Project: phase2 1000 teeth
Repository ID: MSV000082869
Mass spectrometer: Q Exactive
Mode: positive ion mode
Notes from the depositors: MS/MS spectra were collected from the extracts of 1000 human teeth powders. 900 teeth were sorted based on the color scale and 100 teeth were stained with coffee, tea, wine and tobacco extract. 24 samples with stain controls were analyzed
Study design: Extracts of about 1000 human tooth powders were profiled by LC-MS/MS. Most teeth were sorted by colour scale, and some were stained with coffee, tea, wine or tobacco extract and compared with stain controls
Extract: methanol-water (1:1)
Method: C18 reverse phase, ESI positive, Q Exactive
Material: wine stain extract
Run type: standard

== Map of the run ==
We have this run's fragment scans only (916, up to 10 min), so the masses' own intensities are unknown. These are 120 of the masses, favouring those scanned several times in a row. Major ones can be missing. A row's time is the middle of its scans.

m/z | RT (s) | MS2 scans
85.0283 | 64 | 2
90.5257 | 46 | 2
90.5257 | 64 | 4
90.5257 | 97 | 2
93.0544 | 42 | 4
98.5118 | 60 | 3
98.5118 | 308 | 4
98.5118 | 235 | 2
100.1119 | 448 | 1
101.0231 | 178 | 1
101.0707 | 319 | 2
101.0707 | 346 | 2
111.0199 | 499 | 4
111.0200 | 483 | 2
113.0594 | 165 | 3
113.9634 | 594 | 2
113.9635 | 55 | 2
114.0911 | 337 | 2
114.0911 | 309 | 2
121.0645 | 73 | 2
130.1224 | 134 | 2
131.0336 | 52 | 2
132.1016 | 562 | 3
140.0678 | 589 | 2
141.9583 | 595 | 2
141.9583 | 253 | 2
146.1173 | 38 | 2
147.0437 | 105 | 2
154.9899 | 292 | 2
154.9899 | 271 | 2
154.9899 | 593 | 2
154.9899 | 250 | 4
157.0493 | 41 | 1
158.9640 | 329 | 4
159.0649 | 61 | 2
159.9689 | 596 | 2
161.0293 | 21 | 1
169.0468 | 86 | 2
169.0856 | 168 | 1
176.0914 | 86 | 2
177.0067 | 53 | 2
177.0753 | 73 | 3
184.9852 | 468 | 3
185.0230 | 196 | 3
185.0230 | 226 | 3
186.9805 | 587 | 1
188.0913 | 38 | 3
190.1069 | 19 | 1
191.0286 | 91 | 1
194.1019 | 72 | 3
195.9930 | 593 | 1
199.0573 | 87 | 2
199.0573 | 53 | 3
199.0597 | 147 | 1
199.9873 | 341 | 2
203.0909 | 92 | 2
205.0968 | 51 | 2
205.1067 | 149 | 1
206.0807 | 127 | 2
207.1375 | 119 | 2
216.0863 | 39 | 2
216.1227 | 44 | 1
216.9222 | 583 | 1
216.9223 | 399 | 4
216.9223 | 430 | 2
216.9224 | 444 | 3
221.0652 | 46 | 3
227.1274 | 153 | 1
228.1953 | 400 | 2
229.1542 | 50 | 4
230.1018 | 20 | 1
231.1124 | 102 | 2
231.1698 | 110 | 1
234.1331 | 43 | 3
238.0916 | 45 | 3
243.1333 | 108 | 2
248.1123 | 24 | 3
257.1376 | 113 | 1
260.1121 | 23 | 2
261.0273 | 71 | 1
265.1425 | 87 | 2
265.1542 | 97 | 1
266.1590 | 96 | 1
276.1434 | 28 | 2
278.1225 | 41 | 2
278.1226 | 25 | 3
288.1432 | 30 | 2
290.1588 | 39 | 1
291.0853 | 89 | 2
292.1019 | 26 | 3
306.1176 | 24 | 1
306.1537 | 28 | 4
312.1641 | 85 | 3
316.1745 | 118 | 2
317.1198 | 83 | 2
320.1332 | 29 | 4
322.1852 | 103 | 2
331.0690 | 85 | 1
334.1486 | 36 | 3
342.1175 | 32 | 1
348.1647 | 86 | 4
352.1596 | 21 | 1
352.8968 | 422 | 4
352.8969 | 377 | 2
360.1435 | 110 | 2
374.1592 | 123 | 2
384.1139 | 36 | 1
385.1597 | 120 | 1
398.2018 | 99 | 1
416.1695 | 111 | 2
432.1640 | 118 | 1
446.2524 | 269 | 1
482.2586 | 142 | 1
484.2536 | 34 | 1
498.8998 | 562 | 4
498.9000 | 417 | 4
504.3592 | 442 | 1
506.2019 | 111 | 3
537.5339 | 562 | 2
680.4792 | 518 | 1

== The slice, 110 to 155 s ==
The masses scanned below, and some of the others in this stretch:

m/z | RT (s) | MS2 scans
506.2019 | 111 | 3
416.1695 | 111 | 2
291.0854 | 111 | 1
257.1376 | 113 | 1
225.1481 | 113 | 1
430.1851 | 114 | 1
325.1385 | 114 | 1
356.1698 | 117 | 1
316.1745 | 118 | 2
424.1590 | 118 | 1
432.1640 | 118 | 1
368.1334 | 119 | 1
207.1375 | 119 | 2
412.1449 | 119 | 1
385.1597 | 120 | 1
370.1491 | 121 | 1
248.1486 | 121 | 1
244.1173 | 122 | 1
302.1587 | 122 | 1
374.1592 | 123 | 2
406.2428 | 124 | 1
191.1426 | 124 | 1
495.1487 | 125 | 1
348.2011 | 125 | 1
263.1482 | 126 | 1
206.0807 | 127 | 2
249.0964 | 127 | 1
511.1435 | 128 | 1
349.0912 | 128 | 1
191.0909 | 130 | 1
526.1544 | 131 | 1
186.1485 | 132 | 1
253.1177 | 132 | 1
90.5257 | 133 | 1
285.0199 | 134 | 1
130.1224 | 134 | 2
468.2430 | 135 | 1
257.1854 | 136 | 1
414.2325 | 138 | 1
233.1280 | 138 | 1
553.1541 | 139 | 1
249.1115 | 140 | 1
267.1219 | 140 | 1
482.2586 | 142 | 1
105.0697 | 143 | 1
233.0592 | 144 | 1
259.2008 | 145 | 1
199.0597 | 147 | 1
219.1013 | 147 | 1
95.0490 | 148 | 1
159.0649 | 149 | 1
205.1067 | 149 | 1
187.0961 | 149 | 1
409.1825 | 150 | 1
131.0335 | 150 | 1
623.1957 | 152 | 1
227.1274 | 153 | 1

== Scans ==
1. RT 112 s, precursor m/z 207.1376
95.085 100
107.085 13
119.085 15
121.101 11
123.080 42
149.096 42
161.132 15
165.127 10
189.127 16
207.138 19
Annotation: The ion is C13H19O2+. Confidence 1.00.
Annotated peaks:
207.138: C13H19O2+ (precursor)
189.127: C13H17O+ (loss of H2O)
165.127: C11H17O+ (loss of C2H2O)
161.132: C12H17+ (loss of CH2O2)
149.096: C10H13O+ (loss of C3H6O)
123.080: C8H11O+ (loss of C5H8O)
121.101: C9H13+ (loss of C4H6O2)
119.085: C9H11+ (loss of C4H8O2)
107.085: C8H11+ (loss of C5H8O2)
95.085: C7H11+ (loss of C6H8O2)

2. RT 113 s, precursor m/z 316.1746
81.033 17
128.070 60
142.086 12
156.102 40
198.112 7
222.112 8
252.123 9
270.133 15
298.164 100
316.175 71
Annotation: Best ion formula, uncertain: C15H26NO6+. Confidence 0.59.
Annotated peaks:
316.175: C15H26NO6+ (precursor)
298.164: C15H24NO5+ (loss of H2O)
270.133: C13H20NO5+ (loss of C2H6O)
252.123: C13H18NO4+
222.112: C12H16NO3+
198.112: C10H16NO3+ (loss of C5H10O3)
156.102: C8H14NO2+ (loss of C7H12O4)
142.086: C7H12NO2+ (loss of C8H14O4)
128.070: C6H10NO2+ (loss of C9H16O4)
81.033: C5H5O+

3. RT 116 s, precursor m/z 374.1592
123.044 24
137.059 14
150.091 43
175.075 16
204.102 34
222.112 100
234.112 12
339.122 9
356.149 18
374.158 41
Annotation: C20H24NO6+; most likely C20H23NO6 as [M+H]+. No structure assigned. Confidence 0.98. Likely class: Flavonoids.
Annotated peaks:
374.158: C20H24NO6+ (precursor)
356.149: C20H22NO5+ (loss of H2O)
339.122: C20H19O5+ (loss of H2O + NH3)
234.112: C13H16NO3+ (loss of C7H8O3)
222.112: C12H16NO3+ (loss of C8H8O3)
204.102: C12H14NO2+ (loss of C8H10O4)
175.075: C11H11O2+ (loss of C9H13NO4)
150.091: C9H12NO+
137.059: C8H9O2+
123.044: C7H7O2+
Chance of each structure for C20H23NO6 [M+H]+:
Oc1ccc(C2Oc3cc(O)c(C4CCCCN4)c(O)c3CC2O)cc1O (in silico) 8%
Oc1ccc(C2Oc3c(c(O)cc(O)c3C3CCCCN3)CC2O)cc1O (in silico) 4%
none of these 88%

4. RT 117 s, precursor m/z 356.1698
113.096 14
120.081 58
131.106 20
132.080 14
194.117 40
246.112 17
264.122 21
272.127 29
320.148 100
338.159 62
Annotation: Level 3: related to the [M+H]+ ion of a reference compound, O=CC(NC(Cc1ccccc1)C(=O)O)C(O)C(O)C(O)CO, with +C2H4 (+28.0313 Da). Ion C17H26NO7+, neutral C17H25NO7. The formula is firmer than the structure.
Annotated peaks:
338.159: C17H24NO6+ (loss of H2O)
320.148: C17H22NO5+ (loss of 2 H2O)
272.127: C16H18NO3+
264.122: C14H18NO4+ (loss of C3H8O3)
246.112: C14H16NO3+
194.117: C11H16NO2+ (loss of C6H10O5)
132.080: C9H10N+
120.081: C8H10N+

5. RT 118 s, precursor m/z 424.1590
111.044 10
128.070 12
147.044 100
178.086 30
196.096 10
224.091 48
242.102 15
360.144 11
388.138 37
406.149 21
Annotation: C20H26NO9+; most likely C20H25NO9 as [M+H]+. No structure assigned. Confidence 0.98.
Annotated peaks:
406.149: C20H24NO8+ (loss of H2O)
388.138: C20H22NO7+ (loss of 2 H2O)
360.144: C19H22NO6+ (loss of CH2O2 + H2O)
242.102: C11H16NO5+ (loss of C9H10O4)
224.091: C11H14NO4+
196.096: C10H14NO3+
178.086: C10H12NO2+
147.044: C9H7O2+
128.070: C6H10NO2+
111.044: C6H7O2+
Chance of each structure for C20H25NO9 [M+H]+:
O=C(C=Cc1ccc(O)cc1)OCC1OC(O)(CN2CCCC2C(=O)O)C(O)C1O (in silico) 10%
O=C(C=Cc1ccc(O)cc1)OC1COC(O)(CN2CCCC2C(=O)O)C(O)C1O (in silico) 4%
none of these 86%

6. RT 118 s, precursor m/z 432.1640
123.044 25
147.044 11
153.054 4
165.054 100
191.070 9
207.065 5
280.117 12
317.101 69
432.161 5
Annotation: Best ion formula, uncertain: C22H26NO8+. Confidence 0.81.
Annotated peaks:
432.161: C22H26NO8+ (precursor)
317.101: C17H17O6+ (loss of C5H9NO2)
280.117: C14H18NO5+ (loss of C8H8O3)
207.065: C11H11O4+
191.070: C11H11O3+
165.054: C9H9O3+
153.054: C8H9O3+
147.044: C9H7O2+
123.044: C7H7O2+

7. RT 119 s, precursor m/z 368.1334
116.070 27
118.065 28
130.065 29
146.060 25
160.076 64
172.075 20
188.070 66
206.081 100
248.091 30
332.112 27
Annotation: The ion is C17H22NO8+. Confidence 1.00.
Annotated peaks:
332.112: C17H18NO6+ (loss of 2 H2O)
248.091: C13H14NO4+ (loss of C4H8O4)
206.081: C11H12NO3+ (loss of C6H10O5)
188.070: C11H10NO2+ (loss of C6H12O6)
172.075: C11H10NO+ (loss of C6H12O7)
160.076: C10H10NO+
146.060: C9H8NO+
130.065: C9H8N+
118.065: C8H8N+
116.070: C5H10NO2+

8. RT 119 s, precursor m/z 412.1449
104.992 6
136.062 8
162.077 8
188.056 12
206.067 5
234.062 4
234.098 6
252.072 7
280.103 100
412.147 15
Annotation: C16H22N5O8+; most likely C16H21N5O8 as [M+H]+. No structure assigned. Confidence 0.98. Likely class: Purine nucleosides.
Annotated peaks:
412.147: C16H22N5O8+ (precursor)
280.103: C11H14N5O4+ (loss of C5H8O4)
252.072: C9H10N5O4+ (loss of C7H12O4)
234.062: C9H8N5O3+ (loss of C7H14O5)
206.067: C8H8N5O2+
188.056: C8H6N5O+
162.077: C7H8N5+
136.062: C5H6N5+
Chance of each structure for C16H21N5O8 [M+H]+:
CCOC(=O)CC(Nc1ncnc2c1ncn2C1OC(CO)C(O)C1O)C(=O)O (in silico) 17%
CCOC(=O)C(CC(=O)O)Nc1ncnc2c1ncn2C1OC(CO)C(O)C1O (in silico) 5%
none of these 78%

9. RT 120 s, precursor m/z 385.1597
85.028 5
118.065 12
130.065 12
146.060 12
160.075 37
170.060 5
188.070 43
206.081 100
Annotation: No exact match. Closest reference: Cnidioside A, O=C(O)CCc1cc2ccoc2cc1OC1OC(CO)C(O)C(O)C1O ([M+NH4]+ 386.1446), shifted by -0.9840 (+HN -O). That gives C17H21NO8 ([M+NH4]+). Reads as O replaced by NH (such as acid to amide). The scaffold is a hypothesis.
Annotated peaks:
206.081: C11H12NO3+ (loss of C6H13NO5)
188.070: C11H10NO2+ (loss of C6H15NO6)
160.075: C10H10NO+
146.060: C9H8NO+
118.065: C8H8N+
85.028: C4H5O2+

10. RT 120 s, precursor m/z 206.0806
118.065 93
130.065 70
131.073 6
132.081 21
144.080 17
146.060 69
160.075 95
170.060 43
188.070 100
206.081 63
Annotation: [M+H]+, C11H11NO3, O=C(O)C(O)Cc1c[nH]c2ccccc12, Indolelactic acid [level 2].
Annotated peaks:
206.081: C11H12NO3+ (precursor)
188.070: C11H10NO2+ (loss of H2O)
170.060: C11H8NO+ (loss of 2 H2O)
160.075: C10H10NO+ (loss of CH2O2)
146.060: C9H8NO+ (loss of C2H4O2)
144.080: C10H10N+ (loss of CH2O3)
132.081: C9H10N+ (*Cc1c[nH]c2ccccc12)
130.065: C9H8N+ indolylmethyl (quinolinium)
118.065: C8H8N+ (*c1c[nH]c2ccccc12)

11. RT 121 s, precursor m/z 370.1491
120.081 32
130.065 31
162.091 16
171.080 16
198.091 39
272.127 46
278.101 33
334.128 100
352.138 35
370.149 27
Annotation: The ion is C17H24NO8+. Confidence 0.98. Likely class: Carboxylic acids and derivatives.
Annotated peaks:
370.149: C17H24NO8+ (precursor)
352.138: C17H22NO7+ (loss of H2O)
334.128: C17H20NO6+ (loss of 2 H2O)
278.101: C14H16NO5+ (loss of C3H8O3)
272.127: C16H18NO3+
198.091: C13H12NO+
171.080: C12H11O+ (loss of C5H13NO7)
162.091: C10H12NO+
130.065: C9H8N+
120.081: C8H10N+

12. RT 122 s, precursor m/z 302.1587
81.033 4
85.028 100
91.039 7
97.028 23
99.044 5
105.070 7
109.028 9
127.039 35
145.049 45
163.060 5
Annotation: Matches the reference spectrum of Phenylethyl 2-Glucoside. Formula C14H20O6, ion [M+NH4]+, structure OCC1OC(OCCc2ccccc2)C(O)C(O)C1O. A positional isomer or stereoisomer could give the same spectrum.
Annotated peaks:
163.060: C6H11O5+ (loss of C8H13NO)
145.049: C6H9O4+ (loss of C8H15NO2)
127.039: C6H7O3+ (loss of C8H17NO3)
109.028: C6H5O2+ (loss of C8H19NO4)
105.070: C8H9+ (loss of C6H15NO6)
99.044: C5H7O2+
97.028: C5H5O2+
85.028: C4H5O2+
81.033: C5H5O+

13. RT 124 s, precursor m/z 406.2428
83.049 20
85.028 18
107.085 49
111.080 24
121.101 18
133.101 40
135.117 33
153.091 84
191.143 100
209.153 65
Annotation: C19H36NO8+; most likely C19H32O8 as [M+NH4]+. No structure assigned. Confidence 0.98.
Annotated peaks:
209.153: C13H21O2+ (loss of C6H15NO6)
191.143: C13H19O+
153.091: C9H13O2+
135.117: C10H15+
133.101: C10H13+
121.101: C9H13+
111.080: C7H11O+
107.085: C8H11+
85.028: C4H5O2+
83.049: C5H7O+

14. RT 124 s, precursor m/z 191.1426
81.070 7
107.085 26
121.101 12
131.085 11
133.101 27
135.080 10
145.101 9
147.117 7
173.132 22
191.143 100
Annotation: The ion is C13H19O+. Confidence 1.00.
Annotated peaks:
191.143: C13H19O+ (precursor)
173.132: C13H17+ (loss of H2O)
147.117: C11H15+ (loss of C2H4O)
145.101: C11H13+ (loss of C2H6O)
135.080: C9H11O+ (loss of C4H8)
133.101: C10H13+ (loss of C3H6O)
131.085: C10H11+ (loss of C3H8O)
121.101: C9H13+ (loss of C4H6O)
107.085: C8H11+ (loss of C5H8O)
81.070: C6H9+ (loss of C7H10O)

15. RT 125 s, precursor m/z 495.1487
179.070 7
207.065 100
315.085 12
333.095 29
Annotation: C23H27O12+; most likely C23H26O12 as [M+H]+. No structure assigned. Confidence 0.90.
Annotated peaks:
315.085: C17H15O6+ (loss of C6H12O6)
207.065: C11H11O4+
179.070: C10H11O3+
Chance of each structure for C23H26O12 [M+H]+:
COc1cc(C2CC(=O)c3c(O)cc(OC4OC(CO)C(O)C(O)C4O)cc3O2)cc(OC)c1O 7%
Peruvianoside II, COc1cc(C2CC(=O)c3c(cc(O)cc3OC3OC(CO)C(O)C(O)C3O)O2)cc(OC)c1O 6%
none of these 87%

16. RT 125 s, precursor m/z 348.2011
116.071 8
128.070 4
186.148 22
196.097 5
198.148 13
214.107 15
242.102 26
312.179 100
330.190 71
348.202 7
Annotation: C16H30NO7+; most likely C16H29NO7 as [M+H]+. No structure assigned. Confidence 0.92. Likely class: Carboxylic acids and derivatives.
Annotated peaks:
348.202: C16H30NO7+ (precursor)
330.190: C16H28NO6+ (loss of H2O)
312.179: C16H26NO5+ (loss of 2 H2O)
214.107: C10H16NO4+ (loss of C6H14O3)
198.148: C11H20NO2+ (loss of C5H10O5)
186.148: C10H20NO2+ (loss of C6H10O5)
128.070: C6H10NO2+
116.071: C5H10NO2+

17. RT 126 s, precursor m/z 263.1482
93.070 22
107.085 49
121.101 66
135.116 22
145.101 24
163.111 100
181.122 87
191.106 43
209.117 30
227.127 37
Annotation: C12H23O6+; most likely C12H22O6 as [M+H]+. No structure assigned. Confidence 0.99.
Annotated peaks:
227.127: C12H19O4+ (loss of 2 H2O)
209.117: C12H17O3+ (loss of 3 H2O)
191.106: C12H15O2+
181.122: C11H17O2+
163.111: C11H15O+
145.101: C11H13+
135.116: C10H15+
121.101: C9H13+
107.085: C8H11+
93.070: C7H9+

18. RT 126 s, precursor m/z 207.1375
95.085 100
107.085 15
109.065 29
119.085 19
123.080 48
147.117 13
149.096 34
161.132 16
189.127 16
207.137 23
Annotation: The ion is C13H19O2+. Confidence 1.00.
Annotated peaks:
207.137: C13H19O2+ (precursor)
189.127: C13H17O+ (loss of H2O)
161.132: C12H17+ (loss of CH2O2)
149.096: C10H13O+ (loss of C3H6O)
147.117: C11H15+ (loss of C2H4O2)
123.080: C8H11O+ (loss of C5H8O)
119.085: C9H11+ (loss of C4H8O2)
109.065: C7H9O+ (loss of C6H10O)
107.085: C8H11+ (loss of C5H8O2)
95.085: C7H11+ (loss of C6H8O2)
Chance of each structure for C13H18O2 [M+H]+:
4-Oxo-b-ionone, CC(=O)C=CC1=C(C)C(=O)CCC1(C)C 8%
3,5,5-trimethyl-4-[(E)-3-oxobut-1-enyl]cyclohex-2-en-1-one, CC(=O)C=CC1C(C)=CC(=O)CC1(C)C 5%
none of these 87%

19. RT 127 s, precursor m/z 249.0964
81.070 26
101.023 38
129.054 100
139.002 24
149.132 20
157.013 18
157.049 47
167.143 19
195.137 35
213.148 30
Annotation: C10H17O7+; most likely C10H16O7 as [M+H]+. No structure assigned. Confidence 0.99.
Annotated peaks:
157.049: C7H9O4+ (loss of C3H8O3)
129.054: C6H9O3+ (loss of C4H8O4)
101.023: C4H5O3+ (loss of C6H12O4)
81.070: C6H9+ (loss of C4H8O7)

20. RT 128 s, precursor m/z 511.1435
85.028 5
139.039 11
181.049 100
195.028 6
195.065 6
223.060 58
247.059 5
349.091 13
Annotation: The ion is C23H27O13+. Confidence 1.00.
Annotated peaks:
349.091: C17H17O8+ (loss of C6H10O5)
247.059: C13H11O5+
223.060: C11H11O5+
195.065: C10H11O4+
195.028: C9H7O5+
181.049: C9H9O4+
139.039: C7H7O3+
85.028: C4H5O2+

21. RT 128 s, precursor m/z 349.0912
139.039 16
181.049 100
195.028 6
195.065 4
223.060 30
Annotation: C17H17O8+; most likely C17H16O8 as [M+H]+. No structure assigned. Confidence 0.98. Likely class: Flavonoids.
Annotated peaks:
223.060: C11H11O5+ (loss of C6H6O3)
195.065: C10H11O4+ (loss of C7H6O4)
195.028: C9H7O5+ (loss of C8H10O3)
181.049: C9H9O4+ (loss of C8H8O4)
139.039: C7H7O3+
Chance of each structure for C17H16O8 [M+H]+:
2-(4-hydroxy-3,5-dimethoxyphenyl)chromene-2,3,5,7-tetrol, COc1cc(C2(O)Oc3cc(O)cc(O)c3C=C2O)cc(OC)c1O 10%
COc1cc(OC)c2c(c1)OC(c1cc(O)c(O)c(O)c1)C(O)C2=O 3%
none of these 87%

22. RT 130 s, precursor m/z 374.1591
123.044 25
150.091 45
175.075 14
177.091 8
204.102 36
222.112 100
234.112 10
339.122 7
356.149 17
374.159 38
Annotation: The ion is C20H24NO6+. Confidence 1.00. Likely class: Flavonoids.
Annotated peaks:
374.159: C20H24NO6+ (precursor)
356.149: C20H22NO5+ (loss of H2O)
339.122: C20H19O5+ (loss of H2O + NH3)
234.112: C13H16NO3+ (loss of C7H8O3)
222.112: C12H16NO3+ (loss of C8H8O3)
204.102: C12H14NO2+ (loss of C8H10O4)
177.091: C11H13O2+ (loss of C9H11NO4)
175.075: C11H11O2+ (loss of C9H13NO4)
150.091: C9H12NO+
123.044: C7H7O2+

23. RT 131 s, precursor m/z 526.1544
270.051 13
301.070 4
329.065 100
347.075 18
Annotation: C23H28NO13+; most likely C23H24O13 as [M+NH4]+. No structure assigned. Confidence 0.92.
Annotated peaks:
347.075: C17H15O8+ (loss of C6H13NO5)
329.065: C17H13O7+ (loss of C6H15NO6)
301.070: C16H13O6+
270.051: C15H10O5+•

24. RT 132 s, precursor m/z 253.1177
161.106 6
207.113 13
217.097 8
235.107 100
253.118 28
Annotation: C12H17N2O4+; most likely C12H16N2O4 as [M+H]+. No structure assigned. Confidence 0.97.
Annotated peaks:
253.118: C12H17N2O4+ (precursor)
235.107: C12H15N2O3+ (loss of H2O)
217.097: C12H13N2O2+ (loss of 2 H2O)
207.113: C11H15N2O2+ (loss of CH2O2)
161.106: C10H13N2+ (loss of C2H4O4)
Chance of each structure for C12H16N2O4 [M+H]+:
3-ethyl-2,5-pyrazinedipropanoic acid, CCc1nc(CCC(=O)O)cnc1CCC(=O)O 32%
Cc1nc(CCC(=O)O)c(C)nc1CCC(=O)O 13%
OCC1Cc2nc3c(nc2CO1)C(CO)OCC3 5%
none of these 50%

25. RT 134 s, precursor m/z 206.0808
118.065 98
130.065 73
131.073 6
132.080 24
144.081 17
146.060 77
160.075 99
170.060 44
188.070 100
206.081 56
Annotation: C11H11NO3, seen as [M+H]+. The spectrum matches Indolelactic acid, O=C(O)C(O)Cc1c[nH]c2ccccc12 (MSI level 2).
Annotated peaks:
206.081: C11H12NO3+ (precursor)
188.070: C11H10NO2+ (loss of H2O)
170.060: C11H8NO+ (loss of 2 H2O)
160.075: C10H10NO+ (loss of CH2O2)
146.060: C9H8NO+ (loss of C2H4O2)
144.081: C10H10N+ (loss of CH2O3)
132.080: C9H10N+ (*Cc1c[nH]c2ccccc12)
130.065: C9H8N+ indolylmethyl (quinolinium)
118.065: C8H8N+ (*c1c[nH]c2ccccc12)

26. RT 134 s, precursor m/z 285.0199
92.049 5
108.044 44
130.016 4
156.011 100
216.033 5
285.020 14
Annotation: [M+H]+ of Sulfachloropyridazine (C10H9ClN4O2S); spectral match. Nc1ccc(S(=O)(=O)Nc2ccc(Cl)nn2)cc1. Class: Benzenoids / Benzene and substituted derivatives.
Annotated peaks:
285.020: C10H10ClN4O2S+ (precursor)
156.011: C6H6NO2S+ (*S(=O)(=O)c1ccc(N)cc1)
130.016: C4H5ClN3+ (*Nc1ccc(Cl)nn1)
108.044: C6H6NO+ (loss of C4H4ClN3OS)
92.049: C6H6N+ (*c1ccc(N)cc1)

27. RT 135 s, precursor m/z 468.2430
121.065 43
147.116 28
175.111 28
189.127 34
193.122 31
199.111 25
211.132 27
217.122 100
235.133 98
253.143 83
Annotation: C20H38NO11+; most likely C20H34O11 as [M+NH4]+. No structure assigned. Confidence 0.99.
Annotated peaks:
253.143: C14H21O4+
235.133: C14H19O3+
217.122: C14H17O2+
211.132: C12H19O3+
199.111: C14H15O+
193.122: C12H17O2+
189.127: C13H17O+
175.111: C12H15O+
147.116: C11H15+
121.065: C8H9O+

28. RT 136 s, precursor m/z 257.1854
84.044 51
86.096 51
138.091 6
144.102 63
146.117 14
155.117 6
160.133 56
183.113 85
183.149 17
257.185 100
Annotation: C13H25N2O3+; most likely C13H24N2O3 as [M+H]+. No structure assigned. Confidence 0.82.
Annotated peaks:
257.185: C13H25N2O3+ (precursor)
183.149: C10H19N2O+ (loss of C3H6O2)
183.113: C9H15N2O2+ (loss of C4H10O)
160.133: C8H18NO2+ (loss of C5H7NO)
155.117: C8H15N2O+ (loss of C5H10O2)
146.117: C7H16NO2+ (loss of C6H9NO)
144.102: C7H14NO2+ (loss of C6H11NO)
138.091: C8H12NO+ (loss of C5H13NO2)
86.096: C5H12N+ (loss of C8H13NO3)
84.044: C4H6NO+ (loss of C9H19NO2)

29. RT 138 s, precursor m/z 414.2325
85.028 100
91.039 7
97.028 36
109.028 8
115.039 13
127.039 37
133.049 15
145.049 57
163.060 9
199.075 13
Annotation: C17H36NO10+; most likely C17H32O10 as [M+NH4]+. No structure assigned. Confidence 0.99. Likely class: Fatty Acyls.
Annotated peaks:
199.075: C13H11O2+
163.060: C6H11O5+
145.049: C6H9O4+
133.049: C5H9O4+
127.039: C6H7O3+
115.039: C5H7O3+
109.028: C6H5O2+
97.028: C5H5O2+
91.039: C3H7O3+
85.028: C4H5O2+
Chance of each structure for C17H32O10 [M+NH4]+:
hexyl 6-O-pentopyranosylhexopyranoside, CCCCCCOC1OC(COC2OCC(O)C(O)C2O)C(O)C(O)C1O 42%
1-Hexanol arabinosylglucoside, CCCCCCOC1OC(COC2OC(CO)C(O)C2O)C(O)C(O)C1O 9%
none of these 49%

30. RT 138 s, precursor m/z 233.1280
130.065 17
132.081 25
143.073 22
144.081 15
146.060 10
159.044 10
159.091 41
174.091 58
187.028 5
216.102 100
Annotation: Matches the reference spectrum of Tryptophan ethyl ester. Formula C13H16N2O2, ion [M+H]+, structure NC(Cc1c[nH]c2ccccc12)C(=O)OCC.
Annotated peaks:
216.102: C13H14NO2+ (loss of NH3)
174.091: C11H12NO+ (loss of C2H5NO)
159.091: C10H11N2+ tryptophan immonium
146.060: C9H8NO+ (loss of C4H9NO)
144.081: C10H10N+ (loss of C3H7NO2)
143.073: C10H9N+•
132.081: C9H10N+ (*Cc1c[nH]c2ccccc12)
130.065: C9H8N+ indolylmethyl (quinolinium)

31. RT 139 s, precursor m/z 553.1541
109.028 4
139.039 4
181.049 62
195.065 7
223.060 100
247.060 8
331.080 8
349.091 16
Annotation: C25H29O14+; most likely C25H28O14 as [M+H]+. No structure assigned. Confidence 0.97.
Annotated peaks:
349.091: C17H17O8+
331.080: C17H15O7+
247.060: C13H11O5+
223.060: C11H11O5+
195.065: C10H11O4+
181.049: C9H9O4+
139.039: C7H7O3+
109.028: C6H5O2+

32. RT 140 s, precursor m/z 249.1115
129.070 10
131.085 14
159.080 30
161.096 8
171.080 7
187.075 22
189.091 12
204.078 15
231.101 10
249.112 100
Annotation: The ion is C14H17O4+. Confidence 1.00.
Annotated peaks:
249.112: C14H17O4+ (precursor)
231.101: C14H15O3+ (loss of H2O)
204.078: C12H12O3+•
189.091: C12H13O2+ (loss of C2H4O2)
187.075: C12H11O2+ (loss of C2H6O2)
171.080: C12H11O+ (loss of C2H6O3)
161.096: C11H13O+ (loss of C3H4O3)
159.080: C11H11O+ (loss of C3H6O3)
131.085: C10H11+ (loss of C4H6O4)
129.070: C10H9+ (loss of C4H8O4)

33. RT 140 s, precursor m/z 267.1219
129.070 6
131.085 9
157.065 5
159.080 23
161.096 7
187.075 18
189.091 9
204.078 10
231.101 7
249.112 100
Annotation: C14H19O5+; most likely C14H18O5 as [M+H]+. No structure assigned. Confidence 0.92.
Annotated peaks:
249.112: C14H17O4+ (loss of H2O)
231.101: C14H15O3+ (loss of 2 H2O)
204.078: C12H12O3+•
189.091: C12H13O2+ (loss of C2H6O3)
187.075: C12H11O2+
161.096: C11H13O+ (loss of C3H6O4)
159.080: C11H11O+ (loss of C3H8O4)
157.065: C11H9O+
131.085: C10H11+ (loss of C4H8O5)
129.070: C10H9+ (loss of C4H10O5)

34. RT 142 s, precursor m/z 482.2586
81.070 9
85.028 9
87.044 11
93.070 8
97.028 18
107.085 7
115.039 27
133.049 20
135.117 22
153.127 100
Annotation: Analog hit: a known compound | CC(O)C=CC1C(C)CC(OC2OC(COC3OCC(O)(CO)C3O)C(O)C(O)C2O)CC1(C)C | [M+NH4]+ | delta -42.0470 | -C3H6. So [M+NH4]+ of C21H36O11. The formula is firmer than the structure.
Annotated peaks:
153.127: C10H17O+
135.117: C10H15+
133.049: C5H9O4+
115.039: C5H7O3+
107.085: C8H11+
97.028: C5H5O2+
93.070: C7H9+
87.044: C4H7O2+
85.028: C4H5O2+
81.070: C6H9+

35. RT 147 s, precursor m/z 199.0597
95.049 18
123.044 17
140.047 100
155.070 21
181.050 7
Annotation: [M+H]+, C9H10O5, COc1cc(C(=O)O)cc(OC)c1O, Syringic acid [level 2]. Compound class: Benzenoids / Benzene and substituted derivatives.
Annotated peaks:
181.050: C9H9O4+ (loss of H2O)
155.070: C8H11O3+ (loss of CO2)
140.047: C7H8O3+•
123.044: C7H7O2+ (loss of C2H4O3)
95.049: C6H7O+ (loss of C3H4O4)

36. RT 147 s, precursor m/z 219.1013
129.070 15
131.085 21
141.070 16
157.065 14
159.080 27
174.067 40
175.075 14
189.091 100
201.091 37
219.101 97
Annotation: The ion is C13H15O3+. Confidence 1.00.
Annotated peaks:
219.101: C13H15O3+ (precursor)
201.091: C13H13O2+ (loss of H2O)
189.091: C12H13O2+ (loss of CH2O)
175.075: C11H11O2+ (loss of C2H4O)
174.067: C11H10O2+•
159.080: C11H11O+ (loss of C2H4O2)
157.065: C11H9O+ (loss of C2H6O2)
141.070: C11H9+ (loss of C2H6O3)
131.085: C10H11+ (loss of C3H4O3)
129.070: C10H9+ (loss of C3H6O3)

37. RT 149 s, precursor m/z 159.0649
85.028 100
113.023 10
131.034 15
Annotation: The ion is C7H11O4+. Confidence 1.00.
Annotated peaks:
131.034: C5H7O4+ (loss of C2H4)
113.023: C5H5O3+ (loss of C2H6O)
85.028: C4H5O2+ (loss of C3H6O2)

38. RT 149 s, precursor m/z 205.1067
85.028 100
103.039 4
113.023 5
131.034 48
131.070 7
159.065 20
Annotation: C9H17O5+; most likely C9H16O5 as [M+H]+. No structure assigned. Confidence 0.99.
Annotated peaks:
159.065: C7H11O4+ (loss of C2H6O)
131.070: C6H11O3+ (loss of C3H6O2)
131.034: C5H7O4+ (loss of C4H10O)
103.039: C4H7O3+ (loss of C5H10O2)
85.028: C4H5O2+ (loss of C5H12O3)
Chance of each structure for C9H16O5 [M+H]+:
diethyl 2-hydroxypentanedioate, CCOC(=O)CCC(O)C(=O)OCC 15%
none of these 85%

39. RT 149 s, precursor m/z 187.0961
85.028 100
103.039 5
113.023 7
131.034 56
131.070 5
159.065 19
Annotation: Comes out with scan 38, and the two masses fit one molecule, C9H16O5, as [M+H]+ there and [M+H-H2O]+ here. The ion is then C9H15O4+.
Annotated peaks:
159.065: C7H11O4+ (loss of C2H4)
131.070: C6H11O3+ (loss of C3H4O)
131.034: C5H7O4+ (loss of C4H8)
113.023: C5H5O3+ (loss of C4H10O)
103.039: C4H7O3+ (loss of C5H8O)
85.028: C4H5O2+ (loss of C5H10O2)

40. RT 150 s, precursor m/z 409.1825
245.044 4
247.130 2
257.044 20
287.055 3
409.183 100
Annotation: Best ion formula, uncertain: C19H30NaO8+. Another ion of the same compound would help confirm this.

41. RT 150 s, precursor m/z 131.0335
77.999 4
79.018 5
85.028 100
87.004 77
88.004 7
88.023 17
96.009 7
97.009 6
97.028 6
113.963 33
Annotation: C5H7O4+; most likely C5H6O4 as [M+H]+. No structure assigned. Much of the strong signal is not assigned to this ion.

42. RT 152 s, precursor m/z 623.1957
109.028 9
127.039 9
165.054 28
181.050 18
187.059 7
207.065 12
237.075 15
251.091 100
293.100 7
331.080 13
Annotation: The ion is C29H35O15+. Confidence 0.92.
Annotated peaks:
331.080: C17H15O7+
251.091: C13H15O5+
237.075: C12H13O5+
207.065: C11H11O4+
187.059: C8H11O5+
181.050: C9H9O4+
165.054: C9H9O3+
127.039: C6H7O3+
109.028: C6H5O2+

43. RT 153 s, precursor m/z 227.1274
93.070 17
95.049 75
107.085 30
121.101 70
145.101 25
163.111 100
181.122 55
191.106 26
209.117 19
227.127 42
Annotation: C12H19O4+; most likely C12H18O4 as [M+H]+. No structure assigned. Confidence 0.78.
Annotated peaks:
227.127: C12H19O4+ (precursor)
209.117: C12H17O3+ (loss of H2O)
191.106: C12H15O2+ (loss of 2 H2O)
181.122: C11H17O2+ (loss of CH2O2)
163.111: C11H15O+ (loss of CH2O2 + H2O)
145.101: C11H13+
121.101: C9H13+ (loss of C3H6O4)
107.085: C8H11+ (loss of C4H8O4)
95.049: C6H7O+ (loss of C6H12O3)
93.070: C7H9+ (loss of C5H10O4)

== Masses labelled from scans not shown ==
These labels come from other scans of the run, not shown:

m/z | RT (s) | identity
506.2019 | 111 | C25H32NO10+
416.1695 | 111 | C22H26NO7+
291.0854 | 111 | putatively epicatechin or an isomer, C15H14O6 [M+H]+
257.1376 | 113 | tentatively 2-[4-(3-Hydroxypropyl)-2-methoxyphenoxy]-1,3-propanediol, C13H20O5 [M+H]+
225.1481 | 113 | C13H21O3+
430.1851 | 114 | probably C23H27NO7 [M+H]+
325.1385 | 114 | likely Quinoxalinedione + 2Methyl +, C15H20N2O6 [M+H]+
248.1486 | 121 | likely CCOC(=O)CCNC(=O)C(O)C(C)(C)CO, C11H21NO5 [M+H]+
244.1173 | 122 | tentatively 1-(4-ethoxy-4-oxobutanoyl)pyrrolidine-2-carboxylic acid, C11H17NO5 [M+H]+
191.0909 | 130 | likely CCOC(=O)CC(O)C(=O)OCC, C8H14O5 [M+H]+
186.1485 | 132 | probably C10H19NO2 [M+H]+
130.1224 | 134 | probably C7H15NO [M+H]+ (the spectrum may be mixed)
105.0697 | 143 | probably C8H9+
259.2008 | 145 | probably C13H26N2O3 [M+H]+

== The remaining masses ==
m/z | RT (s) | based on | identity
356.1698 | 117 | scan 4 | probably C17H25NO7 [M+H]+
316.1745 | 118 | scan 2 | tentatively C15H26NO6+
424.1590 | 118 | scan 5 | probably C20H25NO9 [M+H]+
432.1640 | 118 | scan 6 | tentatively C22H26NO8+
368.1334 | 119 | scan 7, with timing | probably [M+H]+ of the molecule that gives 385.1597 (C17H21NO8)
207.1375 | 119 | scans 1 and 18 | C13H19O2+
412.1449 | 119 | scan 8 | probably C16H21N5O8 [M+H]+
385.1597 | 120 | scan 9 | probably C17H21NO8 [M+NH4]+
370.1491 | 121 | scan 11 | C17H24NO8+
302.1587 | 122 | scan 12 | putatively Phenylethyl 2-Glucoside or an isomer, C14H20O6 [M+NH4]+
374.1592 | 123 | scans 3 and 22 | probably C20H23NO6 [M+H]+
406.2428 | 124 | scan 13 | probably C19H32O8 [M+NH4]+
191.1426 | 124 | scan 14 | C13H19O+
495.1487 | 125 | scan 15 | probably C23H26O12 [M+H]+
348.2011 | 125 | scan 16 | probably C16H29NO7 [M+H]+
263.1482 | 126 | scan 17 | probably C12H22O6 [M+H]+
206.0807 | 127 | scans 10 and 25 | putatively Indolelactic acid, C11H11NO3 [M+H]+
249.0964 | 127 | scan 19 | probably C10H16O7 [M+H]+
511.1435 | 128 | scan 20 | C23H27O13+
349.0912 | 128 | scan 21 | probably C17H16O8 [M+H]+
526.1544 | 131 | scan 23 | probably C23H24O13 [M+NH4]+
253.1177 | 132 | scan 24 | probably C12H16N2O4 [M+H]+
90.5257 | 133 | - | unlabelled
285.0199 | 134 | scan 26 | putatively Sulfachloropyridazine, C10H9ClN4O2S [M+H]+, often an added standard
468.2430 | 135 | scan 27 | probably C20H34O11 [M+NH4]+
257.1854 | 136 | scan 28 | probably C13H24N2O3 [M+H]+
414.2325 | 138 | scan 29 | probably C17H32O10 [M+NH4]+
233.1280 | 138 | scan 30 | putatively Tryptophan ethyl ester, C13H16N2O2 [M+H]+
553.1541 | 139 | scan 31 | probably C25H28O14 [M+H]+
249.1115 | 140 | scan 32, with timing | probably [M+H-H2O]+ of the molecule that gives 267.1219 (C14H18O5)
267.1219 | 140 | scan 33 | probably C14H18O5 [M+H]+
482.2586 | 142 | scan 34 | probably C21H36O11 [M+NH4]+
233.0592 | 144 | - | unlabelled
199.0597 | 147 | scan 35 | putatively Syringic acid, C9H10O5 [M+H]+
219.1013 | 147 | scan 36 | C13H15O3+
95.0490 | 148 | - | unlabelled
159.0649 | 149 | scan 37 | C7H11O4+
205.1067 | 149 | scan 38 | probably C9H16O5 [M+H]+
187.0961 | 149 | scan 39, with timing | probably [M+H-H2O]+ of the molecule that gives 205.1067 (C9H16O5)
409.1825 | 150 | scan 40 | tentatively C19H30NaO8+
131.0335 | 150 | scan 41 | probably C5H6O4 [M+H]+ (the spectrum may be mixed)
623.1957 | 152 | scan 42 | C29H35O15+
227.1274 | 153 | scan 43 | probably C12H18O4 [M+H]+

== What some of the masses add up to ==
- At 120 s, 2 masses probably come from one molecule, C17H21NO8: 385.1597 [M+NH4]+ and 368.1334 [M+H]+.
- At 140 s, 2 masses probably come from one molecule, C14H18O5: 267.1219 [M+H]+ and 249.1115 [M+H-H2O]+.
- At 149 s, 2 masses probably come from one molecule, C9H16O5: 205.1067 [M+H]+ and 187.0961 [M+H-H2O]+.